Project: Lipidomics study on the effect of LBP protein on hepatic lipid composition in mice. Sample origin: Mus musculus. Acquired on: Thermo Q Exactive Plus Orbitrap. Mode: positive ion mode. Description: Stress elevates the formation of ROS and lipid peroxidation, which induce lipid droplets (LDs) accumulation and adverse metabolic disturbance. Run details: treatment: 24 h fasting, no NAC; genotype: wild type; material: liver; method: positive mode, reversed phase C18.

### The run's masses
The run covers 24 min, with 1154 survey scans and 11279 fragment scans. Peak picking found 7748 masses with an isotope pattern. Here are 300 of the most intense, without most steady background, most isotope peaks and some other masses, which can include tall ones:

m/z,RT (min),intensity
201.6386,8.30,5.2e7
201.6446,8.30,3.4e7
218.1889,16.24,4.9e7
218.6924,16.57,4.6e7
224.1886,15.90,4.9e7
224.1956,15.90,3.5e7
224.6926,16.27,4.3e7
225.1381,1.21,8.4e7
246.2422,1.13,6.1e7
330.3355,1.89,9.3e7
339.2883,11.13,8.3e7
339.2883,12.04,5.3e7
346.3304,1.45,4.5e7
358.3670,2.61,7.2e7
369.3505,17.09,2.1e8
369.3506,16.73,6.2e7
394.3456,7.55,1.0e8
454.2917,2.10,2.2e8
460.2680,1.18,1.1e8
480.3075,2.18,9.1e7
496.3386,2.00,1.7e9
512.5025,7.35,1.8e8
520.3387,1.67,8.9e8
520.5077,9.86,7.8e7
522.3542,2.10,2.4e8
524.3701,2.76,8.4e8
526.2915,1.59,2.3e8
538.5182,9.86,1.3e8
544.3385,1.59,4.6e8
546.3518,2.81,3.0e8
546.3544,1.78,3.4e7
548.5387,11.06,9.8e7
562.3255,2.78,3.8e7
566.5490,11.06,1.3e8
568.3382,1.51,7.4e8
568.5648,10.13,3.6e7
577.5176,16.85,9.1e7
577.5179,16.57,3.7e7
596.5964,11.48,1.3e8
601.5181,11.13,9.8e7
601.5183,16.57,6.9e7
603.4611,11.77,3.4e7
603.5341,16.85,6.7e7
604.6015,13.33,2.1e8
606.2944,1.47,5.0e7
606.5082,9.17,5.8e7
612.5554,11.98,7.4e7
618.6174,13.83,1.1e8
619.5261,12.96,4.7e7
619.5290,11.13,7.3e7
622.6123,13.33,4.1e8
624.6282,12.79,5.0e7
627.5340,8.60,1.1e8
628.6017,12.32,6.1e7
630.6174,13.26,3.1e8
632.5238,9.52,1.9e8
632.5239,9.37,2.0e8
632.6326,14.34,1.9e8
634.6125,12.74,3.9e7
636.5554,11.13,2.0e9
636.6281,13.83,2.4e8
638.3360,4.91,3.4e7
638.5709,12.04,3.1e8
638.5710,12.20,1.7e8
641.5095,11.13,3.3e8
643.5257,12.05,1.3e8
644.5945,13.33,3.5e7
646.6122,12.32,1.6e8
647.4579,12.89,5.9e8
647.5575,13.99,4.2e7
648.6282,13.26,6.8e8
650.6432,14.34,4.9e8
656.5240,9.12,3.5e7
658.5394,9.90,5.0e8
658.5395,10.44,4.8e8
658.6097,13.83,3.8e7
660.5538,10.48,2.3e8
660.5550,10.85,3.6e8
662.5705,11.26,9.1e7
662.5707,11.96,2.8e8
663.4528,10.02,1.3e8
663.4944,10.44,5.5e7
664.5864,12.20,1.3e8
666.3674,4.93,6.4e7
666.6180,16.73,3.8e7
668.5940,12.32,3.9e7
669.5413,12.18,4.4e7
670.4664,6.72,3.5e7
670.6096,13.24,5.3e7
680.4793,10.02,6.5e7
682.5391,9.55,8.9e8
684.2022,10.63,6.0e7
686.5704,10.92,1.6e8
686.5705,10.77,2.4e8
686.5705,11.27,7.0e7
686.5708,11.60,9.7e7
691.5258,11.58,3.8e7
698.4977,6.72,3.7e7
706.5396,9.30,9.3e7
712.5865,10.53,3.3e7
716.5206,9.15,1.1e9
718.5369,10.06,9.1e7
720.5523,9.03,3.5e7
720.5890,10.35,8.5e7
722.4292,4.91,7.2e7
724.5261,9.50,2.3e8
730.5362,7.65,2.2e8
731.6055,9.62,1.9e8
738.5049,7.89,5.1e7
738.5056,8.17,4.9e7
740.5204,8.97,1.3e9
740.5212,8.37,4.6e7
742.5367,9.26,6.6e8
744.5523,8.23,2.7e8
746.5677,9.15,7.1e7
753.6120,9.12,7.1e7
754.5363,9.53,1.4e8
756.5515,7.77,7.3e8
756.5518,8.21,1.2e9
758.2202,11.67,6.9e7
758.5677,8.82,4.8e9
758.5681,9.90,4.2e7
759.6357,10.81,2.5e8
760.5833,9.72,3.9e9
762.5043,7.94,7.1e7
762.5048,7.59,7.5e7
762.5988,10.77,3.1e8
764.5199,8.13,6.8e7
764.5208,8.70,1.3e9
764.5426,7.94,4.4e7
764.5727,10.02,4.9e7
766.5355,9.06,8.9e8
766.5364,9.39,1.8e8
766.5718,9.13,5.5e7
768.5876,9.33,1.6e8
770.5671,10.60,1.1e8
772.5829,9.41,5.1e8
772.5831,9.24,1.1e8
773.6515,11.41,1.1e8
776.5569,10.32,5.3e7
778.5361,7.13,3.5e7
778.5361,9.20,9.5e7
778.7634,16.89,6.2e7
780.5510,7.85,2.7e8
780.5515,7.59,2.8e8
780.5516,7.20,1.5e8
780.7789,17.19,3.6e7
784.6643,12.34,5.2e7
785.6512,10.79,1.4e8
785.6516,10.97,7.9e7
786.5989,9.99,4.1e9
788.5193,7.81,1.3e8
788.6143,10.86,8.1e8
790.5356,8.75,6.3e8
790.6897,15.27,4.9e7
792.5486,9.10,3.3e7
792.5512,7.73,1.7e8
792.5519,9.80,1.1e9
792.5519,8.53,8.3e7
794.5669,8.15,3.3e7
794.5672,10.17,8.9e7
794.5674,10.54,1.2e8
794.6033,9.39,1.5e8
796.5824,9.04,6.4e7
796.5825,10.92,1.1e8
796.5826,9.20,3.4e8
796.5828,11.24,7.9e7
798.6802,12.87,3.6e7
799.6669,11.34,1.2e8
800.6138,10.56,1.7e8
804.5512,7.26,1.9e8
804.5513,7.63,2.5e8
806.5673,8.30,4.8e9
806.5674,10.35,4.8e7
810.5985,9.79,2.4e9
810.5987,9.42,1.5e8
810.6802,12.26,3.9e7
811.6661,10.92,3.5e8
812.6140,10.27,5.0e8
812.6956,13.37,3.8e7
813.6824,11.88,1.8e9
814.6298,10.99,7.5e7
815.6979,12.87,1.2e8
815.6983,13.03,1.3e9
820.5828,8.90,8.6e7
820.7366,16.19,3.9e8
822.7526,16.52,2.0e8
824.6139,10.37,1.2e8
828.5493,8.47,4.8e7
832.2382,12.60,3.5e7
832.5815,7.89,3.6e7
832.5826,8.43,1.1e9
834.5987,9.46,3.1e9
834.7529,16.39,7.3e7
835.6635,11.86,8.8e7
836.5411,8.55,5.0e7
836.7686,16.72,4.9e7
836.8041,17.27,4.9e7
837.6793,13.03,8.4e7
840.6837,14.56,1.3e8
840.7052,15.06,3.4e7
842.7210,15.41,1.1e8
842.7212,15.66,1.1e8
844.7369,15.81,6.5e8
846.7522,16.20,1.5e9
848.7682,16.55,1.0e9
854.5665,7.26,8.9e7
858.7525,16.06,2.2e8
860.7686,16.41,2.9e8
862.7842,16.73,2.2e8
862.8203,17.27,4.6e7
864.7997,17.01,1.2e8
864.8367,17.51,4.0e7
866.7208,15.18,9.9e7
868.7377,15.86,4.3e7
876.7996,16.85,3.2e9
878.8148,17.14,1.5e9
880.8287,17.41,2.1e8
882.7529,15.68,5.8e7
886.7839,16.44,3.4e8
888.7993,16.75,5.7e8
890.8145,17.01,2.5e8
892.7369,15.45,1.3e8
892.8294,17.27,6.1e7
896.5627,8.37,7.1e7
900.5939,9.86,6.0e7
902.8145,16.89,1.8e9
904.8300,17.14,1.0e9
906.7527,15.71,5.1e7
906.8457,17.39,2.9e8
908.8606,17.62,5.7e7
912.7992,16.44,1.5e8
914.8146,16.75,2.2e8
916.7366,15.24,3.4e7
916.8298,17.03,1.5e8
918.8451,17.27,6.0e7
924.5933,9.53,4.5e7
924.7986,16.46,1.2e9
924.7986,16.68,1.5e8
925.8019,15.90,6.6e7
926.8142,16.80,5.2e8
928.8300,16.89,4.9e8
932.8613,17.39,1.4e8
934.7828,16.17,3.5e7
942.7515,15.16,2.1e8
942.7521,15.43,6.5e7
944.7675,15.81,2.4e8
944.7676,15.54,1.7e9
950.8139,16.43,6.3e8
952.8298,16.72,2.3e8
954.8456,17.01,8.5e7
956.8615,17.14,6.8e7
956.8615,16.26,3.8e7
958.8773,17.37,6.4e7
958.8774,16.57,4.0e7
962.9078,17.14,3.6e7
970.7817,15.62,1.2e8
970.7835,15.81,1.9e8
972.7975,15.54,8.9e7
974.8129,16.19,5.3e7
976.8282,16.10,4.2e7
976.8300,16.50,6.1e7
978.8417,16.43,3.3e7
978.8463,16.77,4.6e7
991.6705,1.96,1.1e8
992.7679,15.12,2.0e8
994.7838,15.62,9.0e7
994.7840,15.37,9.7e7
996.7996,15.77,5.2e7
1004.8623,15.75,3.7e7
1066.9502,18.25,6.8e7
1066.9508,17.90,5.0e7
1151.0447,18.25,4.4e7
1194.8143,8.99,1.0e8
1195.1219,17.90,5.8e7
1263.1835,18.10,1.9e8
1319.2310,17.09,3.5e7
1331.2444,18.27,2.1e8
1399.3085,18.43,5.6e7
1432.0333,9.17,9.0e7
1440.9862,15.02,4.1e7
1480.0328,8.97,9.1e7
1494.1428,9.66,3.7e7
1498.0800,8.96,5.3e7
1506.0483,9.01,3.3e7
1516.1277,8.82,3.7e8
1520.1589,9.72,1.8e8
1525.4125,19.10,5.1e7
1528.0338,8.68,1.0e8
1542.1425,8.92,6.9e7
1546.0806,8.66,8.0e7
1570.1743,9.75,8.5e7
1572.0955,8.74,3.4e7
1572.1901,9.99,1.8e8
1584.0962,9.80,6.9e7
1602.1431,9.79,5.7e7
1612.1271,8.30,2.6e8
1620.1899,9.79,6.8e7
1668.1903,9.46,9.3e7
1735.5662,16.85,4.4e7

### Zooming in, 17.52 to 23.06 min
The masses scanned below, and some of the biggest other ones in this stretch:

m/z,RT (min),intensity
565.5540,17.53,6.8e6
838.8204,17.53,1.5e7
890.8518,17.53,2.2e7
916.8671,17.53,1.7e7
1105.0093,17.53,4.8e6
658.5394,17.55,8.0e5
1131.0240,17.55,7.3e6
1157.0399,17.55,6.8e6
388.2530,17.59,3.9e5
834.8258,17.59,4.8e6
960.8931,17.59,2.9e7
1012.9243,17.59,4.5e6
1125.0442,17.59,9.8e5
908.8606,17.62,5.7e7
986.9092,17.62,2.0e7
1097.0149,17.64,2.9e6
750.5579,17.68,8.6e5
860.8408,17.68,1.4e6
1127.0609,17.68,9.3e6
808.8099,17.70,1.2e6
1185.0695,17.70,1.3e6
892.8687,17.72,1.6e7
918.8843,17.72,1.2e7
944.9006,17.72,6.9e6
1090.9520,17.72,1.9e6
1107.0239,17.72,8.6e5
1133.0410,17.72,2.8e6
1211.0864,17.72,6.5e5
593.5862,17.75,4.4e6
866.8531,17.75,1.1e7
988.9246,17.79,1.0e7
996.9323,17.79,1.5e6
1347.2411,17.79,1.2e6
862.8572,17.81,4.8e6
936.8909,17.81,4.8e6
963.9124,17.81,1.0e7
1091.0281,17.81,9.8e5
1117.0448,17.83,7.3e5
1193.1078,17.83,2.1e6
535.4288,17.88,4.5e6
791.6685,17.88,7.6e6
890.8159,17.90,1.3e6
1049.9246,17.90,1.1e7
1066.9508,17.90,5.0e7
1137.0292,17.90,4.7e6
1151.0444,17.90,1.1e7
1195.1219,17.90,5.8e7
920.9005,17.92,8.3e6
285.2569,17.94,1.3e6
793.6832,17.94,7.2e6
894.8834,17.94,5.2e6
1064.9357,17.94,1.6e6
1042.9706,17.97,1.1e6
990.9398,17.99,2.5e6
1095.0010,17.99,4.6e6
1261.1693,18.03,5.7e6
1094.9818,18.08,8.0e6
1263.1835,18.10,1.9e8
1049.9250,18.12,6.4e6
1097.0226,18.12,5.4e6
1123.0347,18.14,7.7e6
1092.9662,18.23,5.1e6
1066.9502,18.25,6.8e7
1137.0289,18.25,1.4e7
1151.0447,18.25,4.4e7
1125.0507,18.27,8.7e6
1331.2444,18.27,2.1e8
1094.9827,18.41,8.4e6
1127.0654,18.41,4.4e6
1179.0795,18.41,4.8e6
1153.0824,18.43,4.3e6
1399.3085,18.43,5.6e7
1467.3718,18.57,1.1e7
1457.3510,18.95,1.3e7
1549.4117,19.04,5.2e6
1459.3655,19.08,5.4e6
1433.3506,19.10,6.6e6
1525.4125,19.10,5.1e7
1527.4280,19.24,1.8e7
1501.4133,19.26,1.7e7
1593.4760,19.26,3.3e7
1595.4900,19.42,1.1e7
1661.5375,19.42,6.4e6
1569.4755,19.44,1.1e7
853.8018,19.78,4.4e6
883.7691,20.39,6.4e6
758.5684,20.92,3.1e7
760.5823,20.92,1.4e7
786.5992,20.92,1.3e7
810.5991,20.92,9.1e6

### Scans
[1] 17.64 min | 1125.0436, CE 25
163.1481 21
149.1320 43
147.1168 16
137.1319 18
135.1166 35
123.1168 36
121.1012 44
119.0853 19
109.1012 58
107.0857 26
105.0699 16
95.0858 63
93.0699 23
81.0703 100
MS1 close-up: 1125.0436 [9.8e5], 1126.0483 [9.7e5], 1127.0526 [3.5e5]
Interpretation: Low-mass fragments fit 163.1481 C12H19+, 149.1320 C11H17+, 147.1168 C11H15+, 135.1166 C10H15+, 123.1168 C9H15+, 121.1012 C9H13+, 119.0853 C9H11+, 109.1012 C8H13+, 107.0857 C8H11+, 105.0699 C8H9+, 95.0858 C7H11+, 93.0699 C7H9+, 81.0703 C6H9+.

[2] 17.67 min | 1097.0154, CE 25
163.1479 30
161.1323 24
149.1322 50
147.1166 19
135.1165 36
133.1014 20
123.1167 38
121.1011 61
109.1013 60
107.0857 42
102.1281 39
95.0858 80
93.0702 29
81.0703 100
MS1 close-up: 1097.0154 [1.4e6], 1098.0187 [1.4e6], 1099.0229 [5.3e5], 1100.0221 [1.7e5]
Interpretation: Low-mass fragments fit 163.1479 C12H19+, 161.1323 C12H17+, 149.1322 C11H17+, 147.1166 C11H15+, 135.1165 C10H15+, 133.1014 C10H13+, 123.1167 C9H15+, 121.1011 C9H13+, 109.1013 C8H13+, 107.0857 C8H11+, 102.1281 C6H16N+, 95.0858 C7H11+, 93.0702 C7H9+, 81.0703 C6H9+.

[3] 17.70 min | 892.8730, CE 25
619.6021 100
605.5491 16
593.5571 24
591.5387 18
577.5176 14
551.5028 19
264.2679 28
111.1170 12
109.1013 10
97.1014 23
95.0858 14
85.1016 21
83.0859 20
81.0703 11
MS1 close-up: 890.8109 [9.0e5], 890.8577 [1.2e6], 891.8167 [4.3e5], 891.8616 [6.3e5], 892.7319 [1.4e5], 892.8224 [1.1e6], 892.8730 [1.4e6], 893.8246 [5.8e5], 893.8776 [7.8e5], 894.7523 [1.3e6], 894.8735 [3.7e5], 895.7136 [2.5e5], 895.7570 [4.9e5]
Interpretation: Low-mass fragments fit 111.1170 C8H15+, 109.1013 C8H13+, 97.1014 C7H13+, 95.0858 C7H11+, 85.1016 C6H13+, 83.0859 C6H11+, 81.0703 C6H9+.

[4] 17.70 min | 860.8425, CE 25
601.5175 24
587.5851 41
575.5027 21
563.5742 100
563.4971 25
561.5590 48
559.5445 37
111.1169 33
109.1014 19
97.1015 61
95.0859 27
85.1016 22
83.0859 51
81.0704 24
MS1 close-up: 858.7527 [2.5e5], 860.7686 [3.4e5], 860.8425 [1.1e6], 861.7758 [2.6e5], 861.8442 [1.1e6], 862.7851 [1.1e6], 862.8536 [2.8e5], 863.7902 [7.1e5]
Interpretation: Best ion formula, uncertain: C56H110NO4+.
Peaks: 561.5590: C38H73O2+; 559.5445: C38H71O2+; 111.1169: C8H15+; 109.1014: C8H13+; 97.1015: C7H13+; 95.0859: C7H11+; 85.1016: C6H13+; 83.0859: C6H11+; 81.0704: C6H9+

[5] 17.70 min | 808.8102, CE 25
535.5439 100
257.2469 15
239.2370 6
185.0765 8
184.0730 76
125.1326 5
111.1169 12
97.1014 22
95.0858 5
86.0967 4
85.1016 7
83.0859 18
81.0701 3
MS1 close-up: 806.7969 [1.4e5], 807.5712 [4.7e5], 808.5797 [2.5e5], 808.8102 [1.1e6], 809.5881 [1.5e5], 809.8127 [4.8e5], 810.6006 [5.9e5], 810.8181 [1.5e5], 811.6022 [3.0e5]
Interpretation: Low-mass fragments fit 125.1326 C9H17+, 111.1169 C8H15+, 97.1014 C7H13+, 95.0858 C7H11+, 85.1016 C6H13+, 83.0859 C6H11+.

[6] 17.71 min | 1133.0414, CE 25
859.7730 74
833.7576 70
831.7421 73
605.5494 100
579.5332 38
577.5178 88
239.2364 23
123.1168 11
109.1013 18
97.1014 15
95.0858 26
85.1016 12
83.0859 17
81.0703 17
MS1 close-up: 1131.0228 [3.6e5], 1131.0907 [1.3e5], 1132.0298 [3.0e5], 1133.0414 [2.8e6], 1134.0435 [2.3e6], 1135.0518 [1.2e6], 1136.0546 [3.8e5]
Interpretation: Best ion formula, uncertain: C71H138NO8+. Likely class: Glycerolipids.
Structure candidates for C71H134O8 [M+NH4]+, most likely first: CCCCCCCCC=CCCCCCCCC(=O)OCC(COC(=O)CCCCCCCCCCCCCCC)OC(=O)CCCCCCCCCCC(CCCCCC)OC(=O)CCCCCCCCCCCCCCC, p=0.15; CCCCCCCCC=CCCCCCCCC(=O)OCC(COC(=O)CCCCCCCCCCCCCCCCC)OC(=O)CCCCCCCCC(CCCCCC)OC(=O)CCCCCCCCCCCCCCC, p=0.07; CCCCCCCCC=CCCCCCCCC(=O)OCC(COC(=O)CCCCCCCCCCCCCCC)OC(=O)CCCCCCCC(CCCCCCCCC)OC(=O)CCCCCCCCCCCCCCC, p=0.04; none of these, p=0.74
Peaks: 859.7730: C55H103O6+; 833.7576: C53H101O6+; 831.7421: C53H99O6+; 239.2364: C16H31O+; 123.1168: C9H15+; 109.1013: C8H13+; 97.1014: C7H13+; 95.0858: C7H11+; 85.1016: C6H13+; 83.0859: C6H11+; 81.0703: C6H9+

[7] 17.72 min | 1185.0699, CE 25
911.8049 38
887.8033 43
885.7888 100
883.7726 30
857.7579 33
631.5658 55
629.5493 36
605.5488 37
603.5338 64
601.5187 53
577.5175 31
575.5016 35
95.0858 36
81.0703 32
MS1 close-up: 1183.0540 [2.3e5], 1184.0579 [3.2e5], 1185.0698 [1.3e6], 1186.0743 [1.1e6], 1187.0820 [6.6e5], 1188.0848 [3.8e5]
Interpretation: Low-mass fragments fit 95.0858 C7H11+, 81.0703 C6H9+.

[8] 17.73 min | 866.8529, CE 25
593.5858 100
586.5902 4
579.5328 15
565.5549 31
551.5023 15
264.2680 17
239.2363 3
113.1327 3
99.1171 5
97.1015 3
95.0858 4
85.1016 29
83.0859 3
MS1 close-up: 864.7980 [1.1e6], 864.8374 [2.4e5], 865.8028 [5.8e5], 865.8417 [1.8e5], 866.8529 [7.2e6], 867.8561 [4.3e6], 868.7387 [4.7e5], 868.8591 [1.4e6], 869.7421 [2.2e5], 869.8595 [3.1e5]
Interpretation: Best ion formula, uncertain: C55H112NO5+.
Peaks: 593.5858: C39H77O3+; 565.5549: C37H73O3+; 264.2680: C18H34N+; 99.1171: C7H15+; 85.1016: C6H13+

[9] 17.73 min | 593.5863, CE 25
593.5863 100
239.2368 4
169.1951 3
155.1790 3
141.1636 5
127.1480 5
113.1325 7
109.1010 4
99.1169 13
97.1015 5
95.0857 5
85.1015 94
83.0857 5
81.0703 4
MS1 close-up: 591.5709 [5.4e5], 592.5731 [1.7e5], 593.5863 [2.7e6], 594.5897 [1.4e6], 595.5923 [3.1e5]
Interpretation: Elutes with scan 8, which has this ion among its fragments, so it may be a piece formed before the scan. Without that clue: Formula candidates: C39H77O3+, score 0.89. The first would be C39H76O3 as [M+H]+. Assuming C39H77O3+: fragments: 239.2368 C16H31O+, 141.1636 C10H21+, 127.1480 C9H19+, 113.1325 C8H17+, 109.1010 C8H13+, 99.1169 C7H15+, 97.1015 C7H13+, 95.0857 C7H11+, 85.1015 C6H13+, 83.0857 C6H11+, 81.0703 C6H9+.

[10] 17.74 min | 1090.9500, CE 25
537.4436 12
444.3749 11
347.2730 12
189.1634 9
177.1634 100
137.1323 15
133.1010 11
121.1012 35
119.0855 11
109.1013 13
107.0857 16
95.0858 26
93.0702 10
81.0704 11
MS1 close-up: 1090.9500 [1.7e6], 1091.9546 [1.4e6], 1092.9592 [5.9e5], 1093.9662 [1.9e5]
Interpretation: Low-mass fragments fit 137.1323 C10H17+, 133.1010 C10H13+, 121.1012 C9H13+, 119.0855 C9H11+, 109.1013 C8H13+, 107.0857 C8H11+, 95.0858 C7H11+, 93.0702 C7H9+, 81.0704 C6H9+.

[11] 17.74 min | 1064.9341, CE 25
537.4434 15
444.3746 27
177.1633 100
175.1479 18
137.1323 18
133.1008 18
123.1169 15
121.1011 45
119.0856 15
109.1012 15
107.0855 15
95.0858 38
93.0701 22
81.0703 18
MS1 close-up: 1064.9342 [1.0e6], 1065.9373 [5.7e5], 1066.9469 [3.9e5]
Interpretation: Low-mass fragments fit 137.1323 C10H17+, 133.1008 C10H13+, 123.1169 C9H15+, 121.1011 C9H13+, 119.0856 C9H11+, 109.1012 C8H13+, 107.0855 C8H11+, 95.0858 C7H11+, 93.0701 C7H9+, 81.0703 C6H9+.

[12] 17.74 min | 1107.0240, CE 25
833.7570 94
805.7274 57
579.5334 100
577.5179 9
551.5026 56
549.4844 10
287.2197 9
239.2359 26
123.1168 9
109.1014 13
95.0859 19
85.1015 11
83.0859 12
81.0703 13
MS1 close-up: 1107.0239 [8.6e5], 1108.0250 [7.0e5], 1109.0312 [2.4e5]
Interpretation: Best ion formula, uncertain: C69H136NO8+. Likely class: Glycerolipids.
Peaks: 833.7570: C53H101O6+; 805.7274: C51H97O6+; 123.1168: C9H15+; 109.1014: C8H13+; 95.0859: C7H11+; 85.1015: C6H13+; 83.0859: C6H11+; 81.0703: C6H9+

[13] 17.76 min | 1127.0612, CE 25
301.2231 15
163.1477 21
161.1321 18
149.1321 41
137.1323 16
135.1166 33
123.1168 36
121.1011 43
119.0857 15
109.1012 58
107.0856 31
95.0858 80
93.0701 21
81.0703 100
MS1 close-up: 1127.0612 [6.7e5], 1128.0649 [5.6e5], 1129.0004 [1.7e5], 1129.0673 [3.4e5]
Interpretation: Best ion formula, uncertain: C80H136NO+.
Structure candidates for C80H132O [M+NH4]+, most likely first: Dolichol-16, CC(C)=CCCC(C)=CCCC(C)=CCCC(C)=CCCC(C)=CCCC(C)=CCCC(C)=CCCC(C)=CCCC(C)=CCCC(C)=CCCC(C)=CCCC(C)=CCCC(C)=CCCC(C)=CCCC(C)=CCCC(C)CCO, p=0.29; none of these, p=0.71
Peaks: 163.1477: C12H19+; 161.1321: C12H17+; 149.1321: C11H17+; 137.1323: C10H17+; 135.1166: C10H15+; 123.1168: C9H15+; 121.1011: C9H13+; 119.0857: C9H11+; 109.1012: C8H13+; 107.0856: C8H11+; 95.0858: C7H11+; 93.0701: C7H9+; 81.0703: C6H9+

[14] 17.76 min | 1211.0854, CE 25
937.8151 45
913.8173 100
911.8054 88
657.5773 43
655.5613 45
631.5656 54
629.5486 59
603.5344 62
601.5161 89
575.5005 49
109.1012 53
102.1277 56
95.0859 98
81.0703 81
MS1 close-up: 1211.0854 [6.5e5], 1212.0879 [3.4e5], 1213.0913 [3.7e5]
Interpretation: Best ion formula, uncertain: C77H144NO8+.
Peaks: 937.8151: C60H107NO6+•; 911.8054: C59H107O6+; 109.1012: C8H13+; 95.0859: C7H11+; 81.0703: C6H9+

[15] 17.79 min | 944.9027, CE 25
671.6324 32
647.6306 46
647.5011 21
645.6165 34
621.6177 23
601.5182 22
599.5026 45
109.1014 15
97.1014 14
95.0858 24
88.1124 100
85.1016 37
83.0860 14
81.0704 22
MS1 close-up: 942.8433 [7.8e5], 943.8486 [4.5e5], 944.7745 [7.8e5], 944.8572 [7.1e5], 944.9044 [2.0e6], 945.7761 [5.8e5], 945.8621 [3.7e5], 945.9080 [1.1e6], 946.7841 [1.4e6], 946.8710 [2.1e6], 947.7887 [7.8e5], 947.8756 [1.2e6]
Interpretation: Best ion formula, uncertain: C61H118NO5+.
Peaks: 671.6324: C45H83O3+; 645.6165: C43H81O3+; 621.6177: C41H81O3+; 109.1014: C8H13+; 97.1014: C7H13+; 95.0858: C7H11+; 85.1016: C6H13+; 83.0860: C6H11+; 81.0704: C6H9+

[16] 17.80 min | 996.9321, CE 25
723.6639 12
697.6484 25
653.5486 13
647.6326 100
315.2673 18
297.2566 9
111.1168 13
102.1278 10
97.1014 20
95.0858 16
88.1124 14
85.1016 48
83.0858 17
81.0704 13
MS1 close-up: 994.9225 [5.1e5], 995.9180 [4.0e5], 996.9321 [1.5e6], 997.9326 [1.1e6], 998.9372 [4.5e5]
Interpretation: Best ion formula, uncertain: C65H122NO5+. This ion alone may not settle the call.
Peaks: 723.6639: C49H87O3+; 697.6484: C47H85O3+; 647.6326: C43H83O3+; 315.2673: C22H35O+; 111.1168: C8H15+; 102.1278: C6H16N+; 97.1014: C7H13+; 95.0858: C7H11+; 88.1124: C5H14N+; 85.1016: C6H13+; 83.0858: C6H11+; 81.0704: C6H9+

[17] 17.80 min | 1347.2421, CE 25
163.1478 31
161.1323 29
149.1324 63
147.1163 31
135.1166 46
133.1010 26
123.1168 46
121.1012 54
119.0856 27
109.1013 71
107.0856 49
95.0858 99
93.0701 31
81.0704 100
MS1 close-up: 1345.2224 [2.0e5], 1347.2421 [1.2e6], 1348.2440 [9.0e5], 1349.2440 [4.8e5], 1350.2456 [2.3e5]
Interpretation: Low-mass fragments fit 163.1478 C12H19+, 161.1323 C12H17+, 149.1324 C11H17+, 147.1163 C11H15+, 135.1166 C10H15+, 133.1010 C10H13+, 123.1168 C9H15+, 121.1012 C9H13+, 119.0856 C9H11+, 109.1013 C8H13+, 107.0856 C8H11+, 95.0858 C7H11+, 93.0701 C7H9+, 81.0704 C6H9+.

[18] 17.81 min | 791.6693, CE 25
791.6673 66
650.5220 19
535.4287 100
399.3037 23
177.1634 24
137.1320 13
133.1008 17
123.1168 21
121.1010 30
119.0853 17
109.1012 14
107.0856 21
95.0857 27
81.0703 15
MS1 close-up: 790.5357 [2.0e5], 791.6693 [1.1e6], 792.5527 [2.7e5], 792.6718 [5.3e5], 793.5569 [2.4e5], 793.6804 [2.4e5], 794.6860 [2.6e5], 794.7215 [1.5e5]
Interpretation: Low-mass fragments fit 137.1320 C10H17+, 133.1008 C10H13+, 123.1168 C9H15+, 121.1010 C9H13+, 119.0853 C9H11+, 109.1012 C8H13+, 107.0856 C8H11+, 95.0857 C7H11+, 81.0703 C6H9+.

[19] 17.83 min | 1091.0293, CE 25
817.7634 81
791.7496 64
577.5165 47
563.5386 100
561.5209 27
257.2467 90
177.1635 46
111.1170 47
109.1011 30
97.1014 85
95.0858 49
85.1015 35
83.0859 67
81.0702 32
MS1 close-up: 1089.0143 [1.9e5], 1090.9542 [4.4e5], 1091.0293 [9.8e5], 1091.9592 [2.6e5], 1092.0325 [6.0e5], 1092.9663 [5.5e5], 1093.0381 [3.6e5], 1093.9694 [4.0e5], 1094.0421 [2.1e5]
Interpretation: Low-mass fragments fit 111.1170 C8H15+, 109.1011 C8H13+, 97.1014 C7H13+, 95.0858 C7H11+, 85.1015 C6H13+, 83.0859 C6H11+, 81.0702 C6H9+.

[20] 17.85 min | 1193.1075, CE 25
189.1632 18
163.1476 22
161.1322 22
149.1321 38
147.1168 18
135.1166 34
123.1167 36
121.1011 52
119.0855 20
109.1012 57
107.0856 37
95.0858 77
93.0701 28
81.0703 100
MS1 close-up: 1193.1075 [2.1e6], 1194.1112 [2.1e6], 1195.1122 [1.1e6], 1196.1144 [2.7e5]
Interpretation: Low-mass fragments fit 163.1476 C12H19+, 161.1322 C12H17+, 149.1321 C11H17+, 147.1168 C11H15+, 135.1166 C10H15+, 123.1167 C9H15+, 121.1011 C9H13+, 119.0855 C9H11+, 109.1012 C8H13+, 107.0856 C8H11+, 95.0858 C7H11+, 93.0701 C7H9+, 81.0703 C6H9+.

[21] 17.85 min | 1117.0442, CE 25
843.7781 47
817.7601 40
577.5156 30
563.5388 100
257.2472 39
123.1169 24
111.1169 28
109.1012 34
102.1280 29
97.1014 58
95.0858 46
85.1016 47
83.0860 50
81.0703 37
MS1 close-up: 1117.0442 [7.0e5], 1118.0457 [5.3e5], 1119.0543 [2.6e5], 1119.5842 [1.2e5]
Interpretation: Low-mass fragments fit 123.1169 C9H15+, 111.1169 C8H15+, 109.1012 C8H13+, 102.1280 C6H16N+, 97.1014 C7H13+, 95.0858 C7H11+, 85.1016 C6H13+, 83.0860 C6H11+, 81.0703 C6H9+.

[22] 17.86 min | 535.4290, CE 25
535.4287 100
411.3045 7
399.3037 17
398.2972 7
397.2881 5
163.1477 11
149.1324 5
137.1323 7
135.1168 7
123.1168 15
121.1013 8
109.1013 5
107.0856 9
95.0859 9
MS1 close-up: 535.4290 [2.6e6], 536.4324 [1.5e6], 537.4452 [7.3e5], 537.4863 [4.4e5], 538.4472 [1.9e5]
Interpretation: Formula candidates: C40H55+, score 0.78. Assuming C40H55+: fragments: 411.3045 C31H39+, 399.3037 C30H39+, 397.2881 C30H37+, 163.1477 C12H19+, 149.1324 C11H17+, 137.1323 C10H17+, 135.1168 C10H15+, 123.1168 C9H15+, 121.1013 C9H13+, 109.1013 C8H13+, 107.0856 C8H11+, 95.0859 C7H11+.

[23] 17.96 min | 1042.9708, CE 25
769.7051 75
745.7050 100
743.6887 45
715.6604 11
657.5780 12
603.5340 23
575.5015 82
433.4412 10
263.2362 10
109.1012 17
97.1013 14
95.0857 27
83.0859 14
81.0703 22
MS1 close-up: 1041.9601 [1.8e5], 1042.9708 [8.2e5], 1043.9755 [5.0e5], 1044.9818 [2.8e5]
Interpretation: Best ion formula, uncertain: C67H128NO6+.
Peaks: 769.7051: C51H93O4+; 745.7050: C49H93O4+; 715.6604: C47H87O4+; 603.5340: C39H71O4+; 433.4412: C30H57O+; 263.2362: C18H31O+; 109.1012: C8H13+; 97.1013: C7H13+; 95.0857: C7H11+; 83.0859: C6H11+; 81.0703: C6H9+

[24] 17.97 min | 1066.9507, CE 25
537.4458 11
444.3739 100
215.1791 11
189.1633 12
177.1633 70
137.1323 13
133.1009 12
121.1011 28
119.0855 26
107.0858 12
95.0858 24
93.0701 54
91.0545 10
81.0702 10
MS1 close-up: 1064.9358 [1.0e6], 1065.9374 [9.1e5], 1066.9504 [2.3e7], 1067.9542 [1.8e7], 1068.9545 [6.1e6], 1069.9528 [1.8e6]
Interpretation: Best ion formula, uncertain: C72H124NO4+. This ion alone may not settle the call.
Peaks: 444.3739: C33H48+•; 215.1791: C16H23+; 189.1633: C14H21+; 177.1633: C13H21+; 137.1323: C10H17+; 133.1009: C10H13+; 121.1011: C9H13+; 119.0855: C9H11+; 107.0858: C8H11+; 95.0858: C7H11+; 93.0701: C7H9+; 91.0545: C7H7+; 81.0702: C6H9+

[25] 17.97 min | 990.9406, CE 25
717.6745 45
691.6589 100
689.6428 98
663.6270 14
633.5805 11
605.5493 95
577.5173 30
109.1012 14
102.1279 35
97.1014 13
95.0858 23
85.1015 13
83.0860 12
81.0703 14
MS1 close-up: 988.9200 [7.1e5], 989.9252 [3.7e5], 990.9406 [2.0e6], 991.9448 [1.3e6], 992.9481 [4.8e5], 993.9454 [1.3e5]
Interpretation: Ion formula C63H124NO6+; adduct and structure open. Likely class: Glycerolipids.
Peaks: 717.6745: C47H89O4+; 691.6589: C45H87O4+; 689.6428: C45H85O4+; 663.6270: C43H83O4+; 633.5805: C41H77O4+; 605.5493: C39H73O4+; 577.5173: C37H69O4+; 109.1012: C8H13+; 97.1014: C7H13+; 95.0858: C7H11+; 85.1015: C6H13+; 83.0860: C6H11+; 81.0703: C6H9+

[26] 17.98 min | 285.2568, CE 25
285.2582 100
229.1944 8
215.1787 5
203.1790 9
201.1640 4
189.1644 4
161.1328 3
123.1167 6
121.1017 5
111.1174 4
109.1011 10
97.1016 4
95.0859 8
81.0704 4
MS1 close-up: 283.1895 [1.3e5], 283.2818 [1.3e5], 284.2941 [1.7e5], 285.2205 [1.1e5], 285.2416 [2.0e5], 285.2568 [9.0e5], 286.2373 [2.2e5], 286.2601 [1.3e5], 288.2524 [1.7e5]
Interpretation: Ion formula C21H33+; adduct and structure open.
Peaks: 285.2582: C21H33+ precursor; 229.1944: C17H25+ loss of C4H8; 203.1790: C15H23+ loss of C6H10; 201.1640: C15H21+ loss of C6H12; 189.1644: C14H21+ loss of C7H12; 161.1328: C12H17+ loss of C9H16; 123.1167: C9H15+ loss of C12H18; 121.1017: C9H13+ loss of C12H20; 111.1174: C8H15+ loss of C13H18; 109.1011: C8H13+ loss of C13H20; 97.1016: C7H13+ loss of C14H20; 95.0859: C7H11+ loss of C14H22; 81.0704: C6H9+

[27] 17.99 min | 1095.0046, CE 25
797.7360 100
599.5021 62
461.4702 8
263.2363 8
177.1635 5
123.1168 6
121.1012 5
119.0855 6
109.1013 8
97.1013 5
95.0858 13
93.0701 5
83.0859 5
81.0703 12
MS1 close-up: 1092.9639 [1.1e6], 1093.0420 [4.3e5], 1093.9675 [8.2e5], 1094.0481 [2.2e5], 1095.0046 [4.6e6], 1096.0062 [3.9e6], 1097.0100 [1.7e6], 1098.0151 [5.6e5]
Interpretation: Best ion formula, uncertain: C71H132NO6+.
Peaks: 797.7360: C53H97O4+; 263.2363: C18H31O+; 177.1635: C13H21+; 123.1168: C9H15+; 121.1012: C9H13+; 119.0855: C9H11+; 109.1013: C8H13+; 97.1013: C7H13+; 95.0858: C7H11+; 93.0701: C7H9+; 83.0859: C6H11+; 81.0703: C6H9+

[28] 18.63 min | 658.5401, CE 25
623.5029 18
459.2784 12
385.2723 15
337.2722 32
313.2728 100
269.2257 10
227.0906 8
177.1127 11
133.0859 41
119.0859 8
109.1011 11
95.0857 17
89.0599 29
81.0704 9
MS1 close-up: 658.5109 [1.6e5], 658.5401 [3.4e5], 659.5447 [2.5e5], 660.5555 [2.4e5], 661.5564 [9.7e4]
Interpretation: Best ion formula, uncertain: C41H72NO5+.
Peaks: 623.5029: C41H67O4+ loss of H2O + NH3; 313.2728: C19H37O3+; 269.2257: C20H29+; 119.0859: C9H11+; 109.1011: C8H13+; 95.0857: C7H11+; 81.0704: C6H9+

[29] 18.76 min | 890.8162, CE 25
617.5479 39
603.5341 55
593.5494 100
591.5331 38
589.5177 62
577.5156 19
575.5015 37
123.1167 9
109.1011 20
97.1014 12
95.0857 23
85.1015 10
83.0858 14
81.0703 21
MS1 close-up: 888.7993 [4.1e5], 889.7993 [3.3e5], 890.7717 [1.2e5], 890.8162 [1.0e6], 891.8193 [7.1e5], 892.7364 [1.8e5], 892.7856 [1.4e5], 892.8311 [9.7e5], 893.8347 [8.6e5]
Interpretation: Level 3: TG 53:2 | C56H104O6 | [M+NH4]+. Only the total of carbons and double bonds is known.
Peaks: 603.5341: C39H71O4+; 593.5494: C38H73O4+; 591.5331: C38H71O4+; 589.5177: C38H69O4+; 123.1167: C9H15+; 109.1011: C8H13+; 97.1014: C7H13+; 95.0857: C7H11+; 85.1015: C6H13+; 83.0858: C6H11+; 81.0703: C6H9+

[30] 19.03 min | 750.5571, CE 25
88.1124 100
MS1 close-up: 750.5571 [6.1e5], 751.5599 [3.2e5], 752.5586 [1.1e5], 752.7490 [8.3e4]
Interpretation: Formula candidates: C47H77NO4P+, score 0.19. Low-mass fragments fit 88.1124 C5H14N+.

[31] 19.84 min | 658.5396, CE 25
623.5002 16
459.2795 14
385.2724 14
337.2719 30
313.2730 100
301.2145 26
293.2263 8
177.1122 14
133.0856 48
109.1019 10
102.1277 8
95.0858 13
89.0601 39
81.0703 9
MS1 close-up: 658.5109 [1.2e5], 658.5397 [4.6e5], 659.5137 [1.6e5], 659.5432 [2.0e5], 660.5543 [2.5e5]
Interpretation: Best ion formula, uncertain: C41H72NO5+.
Peaks: 313.2730: C19H37O3+; 293.2263: C22H29+; 109.1019: C8H13+; 95.0858: C7H11+; 81.0703: C6H9+

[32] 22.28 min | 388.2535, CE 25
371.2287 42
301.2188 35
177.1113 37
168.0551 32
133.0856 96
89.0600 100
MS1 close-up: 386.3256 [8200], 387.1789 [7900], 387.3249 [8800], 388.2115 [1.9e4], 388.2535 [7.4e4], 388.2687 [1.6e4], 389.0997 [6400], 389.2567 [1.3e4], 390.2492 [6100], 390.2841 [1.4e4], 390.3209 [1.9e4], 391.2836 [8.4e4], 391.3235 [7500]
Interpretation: [M+NH4]+ of C16H34O9: Octaethylene glycol, OCCOCCOCCOCCOCCOCCOCCOCCO, or an isomer much like it. Likely class: Organooxygen compounds.
Structure candidates for C16H34O9 [M+NH4]+, most likely first: Octaethylene glycol, OCCOCCOCCOCCOCCOCCOCCOCCO, p=0.44; none of these, p=0.56
Peaks: 371.2287: C16H35O9+ loss of NH3; 133.0856: C6H13O3+; 89.0600: C4H9O2+

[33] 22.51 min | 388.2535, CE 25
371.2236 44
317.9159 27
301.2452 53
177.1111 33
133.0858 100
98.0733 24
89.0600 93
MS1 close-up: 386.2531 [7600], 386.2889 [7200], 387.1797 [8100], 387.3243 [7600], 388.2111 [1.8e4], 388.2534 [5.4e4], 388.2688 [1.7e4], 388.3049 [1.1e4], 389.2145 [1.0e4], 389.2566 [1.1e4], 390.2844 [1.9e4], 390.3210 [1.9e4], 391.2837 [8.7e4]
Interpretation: Likely Octaethylene glycol, OCCOCCOCCOCCOCCOCCOCCOCCO (C16H34O9, [M+NH4]+). This scan alone may not settle the call.
Structure candidates for C16H34O9 [M+NH4]+, most likely first: Octaethylene glycol, OCCOCCOCCOCCOCCOCCOCCOCCO, p=0.71; none of these, p=0.29
Peaks: 133.0858: C6H13O3+ (*CCOCCOCCO); 89.0600: C4H9O2+ (*CCOCCO)

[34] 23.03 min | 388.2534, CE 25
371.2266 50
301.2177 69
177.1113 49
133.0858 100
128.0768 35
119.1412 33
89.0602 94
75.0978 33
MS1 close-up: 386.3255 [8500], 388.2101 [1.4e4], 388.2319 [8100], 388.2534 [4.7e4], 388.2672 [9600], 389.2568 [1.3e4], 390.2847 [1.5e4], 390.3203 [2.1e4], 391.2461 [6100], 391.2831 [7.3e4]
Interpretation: [M+NH4]+ of C16H34O9; best candidate, uncertain: Octaethylene glycol, OCCOCCOCCOCCOCCOCCOCCOCCO. This scan alone may not settle the call.
Structure candidates for C16H34O9 [M+NH4]+, most likely first: Octaethylene glycol, OCCOCCOCCOCCOCCOCCOCCOCCO, p=0.57; none of these, p=0.43
Peaks: 371.2266: C16H35O9+ loss of NH3; 133.0858: C6H13O3+; 89.0602: C4H9O2+

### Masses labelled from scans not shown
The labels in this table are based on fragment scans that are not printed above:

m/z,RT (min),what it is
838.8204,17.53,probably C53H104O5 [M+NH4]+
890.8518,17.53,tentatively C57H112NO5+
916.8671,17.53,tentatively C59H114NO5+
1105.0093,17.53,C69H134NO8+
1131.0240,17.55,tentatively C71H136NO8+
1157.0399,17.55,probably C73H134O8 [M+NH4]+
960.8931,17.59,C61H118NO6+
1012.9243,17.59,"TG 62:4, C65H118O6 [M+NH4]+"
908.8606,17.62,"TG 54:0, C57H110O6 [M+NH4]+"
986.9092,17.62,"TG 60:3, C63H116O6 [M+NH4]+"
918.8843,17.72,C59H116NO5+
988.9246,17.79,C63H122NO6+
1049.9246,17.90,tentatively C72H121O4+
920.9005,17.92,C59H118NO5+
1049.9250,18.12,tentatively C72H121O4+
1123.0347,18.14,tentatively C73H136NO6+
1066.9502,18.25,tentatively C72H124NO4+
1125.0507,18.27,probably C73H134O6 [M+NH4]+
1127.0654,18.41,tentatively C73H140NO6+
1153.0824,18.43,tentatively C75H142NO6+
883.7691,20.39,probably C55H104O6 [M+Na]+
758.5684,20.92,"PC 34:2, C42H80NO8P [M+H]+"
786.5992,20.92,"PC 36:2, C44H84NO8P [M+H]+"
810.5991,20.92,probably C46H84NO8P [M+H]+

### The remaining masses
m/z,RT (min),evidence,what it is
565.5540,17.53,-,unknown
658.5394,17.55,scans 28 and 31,tentatively C41H72NO5+
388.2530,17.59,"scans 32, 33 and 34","Octaethylene glycol or an isomer, C16H34O9 [M+NH4]+, usually a lab contaminant"
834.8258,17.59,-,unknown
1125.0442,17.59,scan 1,unknown
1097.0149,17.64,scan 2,unknown
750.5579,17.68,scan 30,unknown
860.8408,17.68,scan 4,tentatively C56H110NO4+
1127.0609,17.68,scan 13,tentatively C80H136NO+
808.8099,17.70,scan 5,unknown
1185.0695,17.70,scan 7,unknown
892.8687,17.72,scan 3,unknown
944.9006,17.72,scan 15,tentatively C61H118NO5+
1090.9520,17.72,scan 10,unknown
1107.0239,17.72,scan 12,tentatively C69H136NO8+
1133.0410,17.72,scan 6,tentatively C71H138NO8+
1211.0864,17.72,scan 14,tentatively C77H144NO8+
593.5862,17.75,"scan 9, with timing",probably an in-source fragment of the molecule that gives 866.8531 (tentatively C55H112NO5+)
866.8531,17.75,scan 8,tentatively C55H112NO5+
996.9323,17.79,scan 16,tentatively C65H122NO5+
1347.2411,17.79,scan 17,unknown
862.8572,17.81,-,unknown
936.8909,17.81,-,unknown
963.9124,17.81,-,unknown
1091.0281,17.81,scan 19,unknown
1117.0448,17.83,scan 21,unknown
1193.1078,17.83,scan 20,unknown
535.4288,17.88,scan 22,unknown
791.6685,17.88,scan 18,unknown
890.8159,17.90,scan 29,"TG 53:2, C56H104O6 [M+NH4]+"
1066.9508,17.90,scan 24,tentatively C72H124NO4+
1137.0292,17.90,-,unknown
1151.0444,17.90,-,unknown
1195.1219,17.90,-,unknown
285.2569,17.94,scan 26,C21H33+
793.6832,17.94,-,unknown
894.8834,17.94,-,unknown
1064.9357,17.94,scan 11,unknown
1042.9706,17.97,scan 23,tentatively C67H128NO6+
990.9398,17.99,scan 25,C63H124NO6+
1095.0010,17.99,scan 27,tentatively C71H132NO6+
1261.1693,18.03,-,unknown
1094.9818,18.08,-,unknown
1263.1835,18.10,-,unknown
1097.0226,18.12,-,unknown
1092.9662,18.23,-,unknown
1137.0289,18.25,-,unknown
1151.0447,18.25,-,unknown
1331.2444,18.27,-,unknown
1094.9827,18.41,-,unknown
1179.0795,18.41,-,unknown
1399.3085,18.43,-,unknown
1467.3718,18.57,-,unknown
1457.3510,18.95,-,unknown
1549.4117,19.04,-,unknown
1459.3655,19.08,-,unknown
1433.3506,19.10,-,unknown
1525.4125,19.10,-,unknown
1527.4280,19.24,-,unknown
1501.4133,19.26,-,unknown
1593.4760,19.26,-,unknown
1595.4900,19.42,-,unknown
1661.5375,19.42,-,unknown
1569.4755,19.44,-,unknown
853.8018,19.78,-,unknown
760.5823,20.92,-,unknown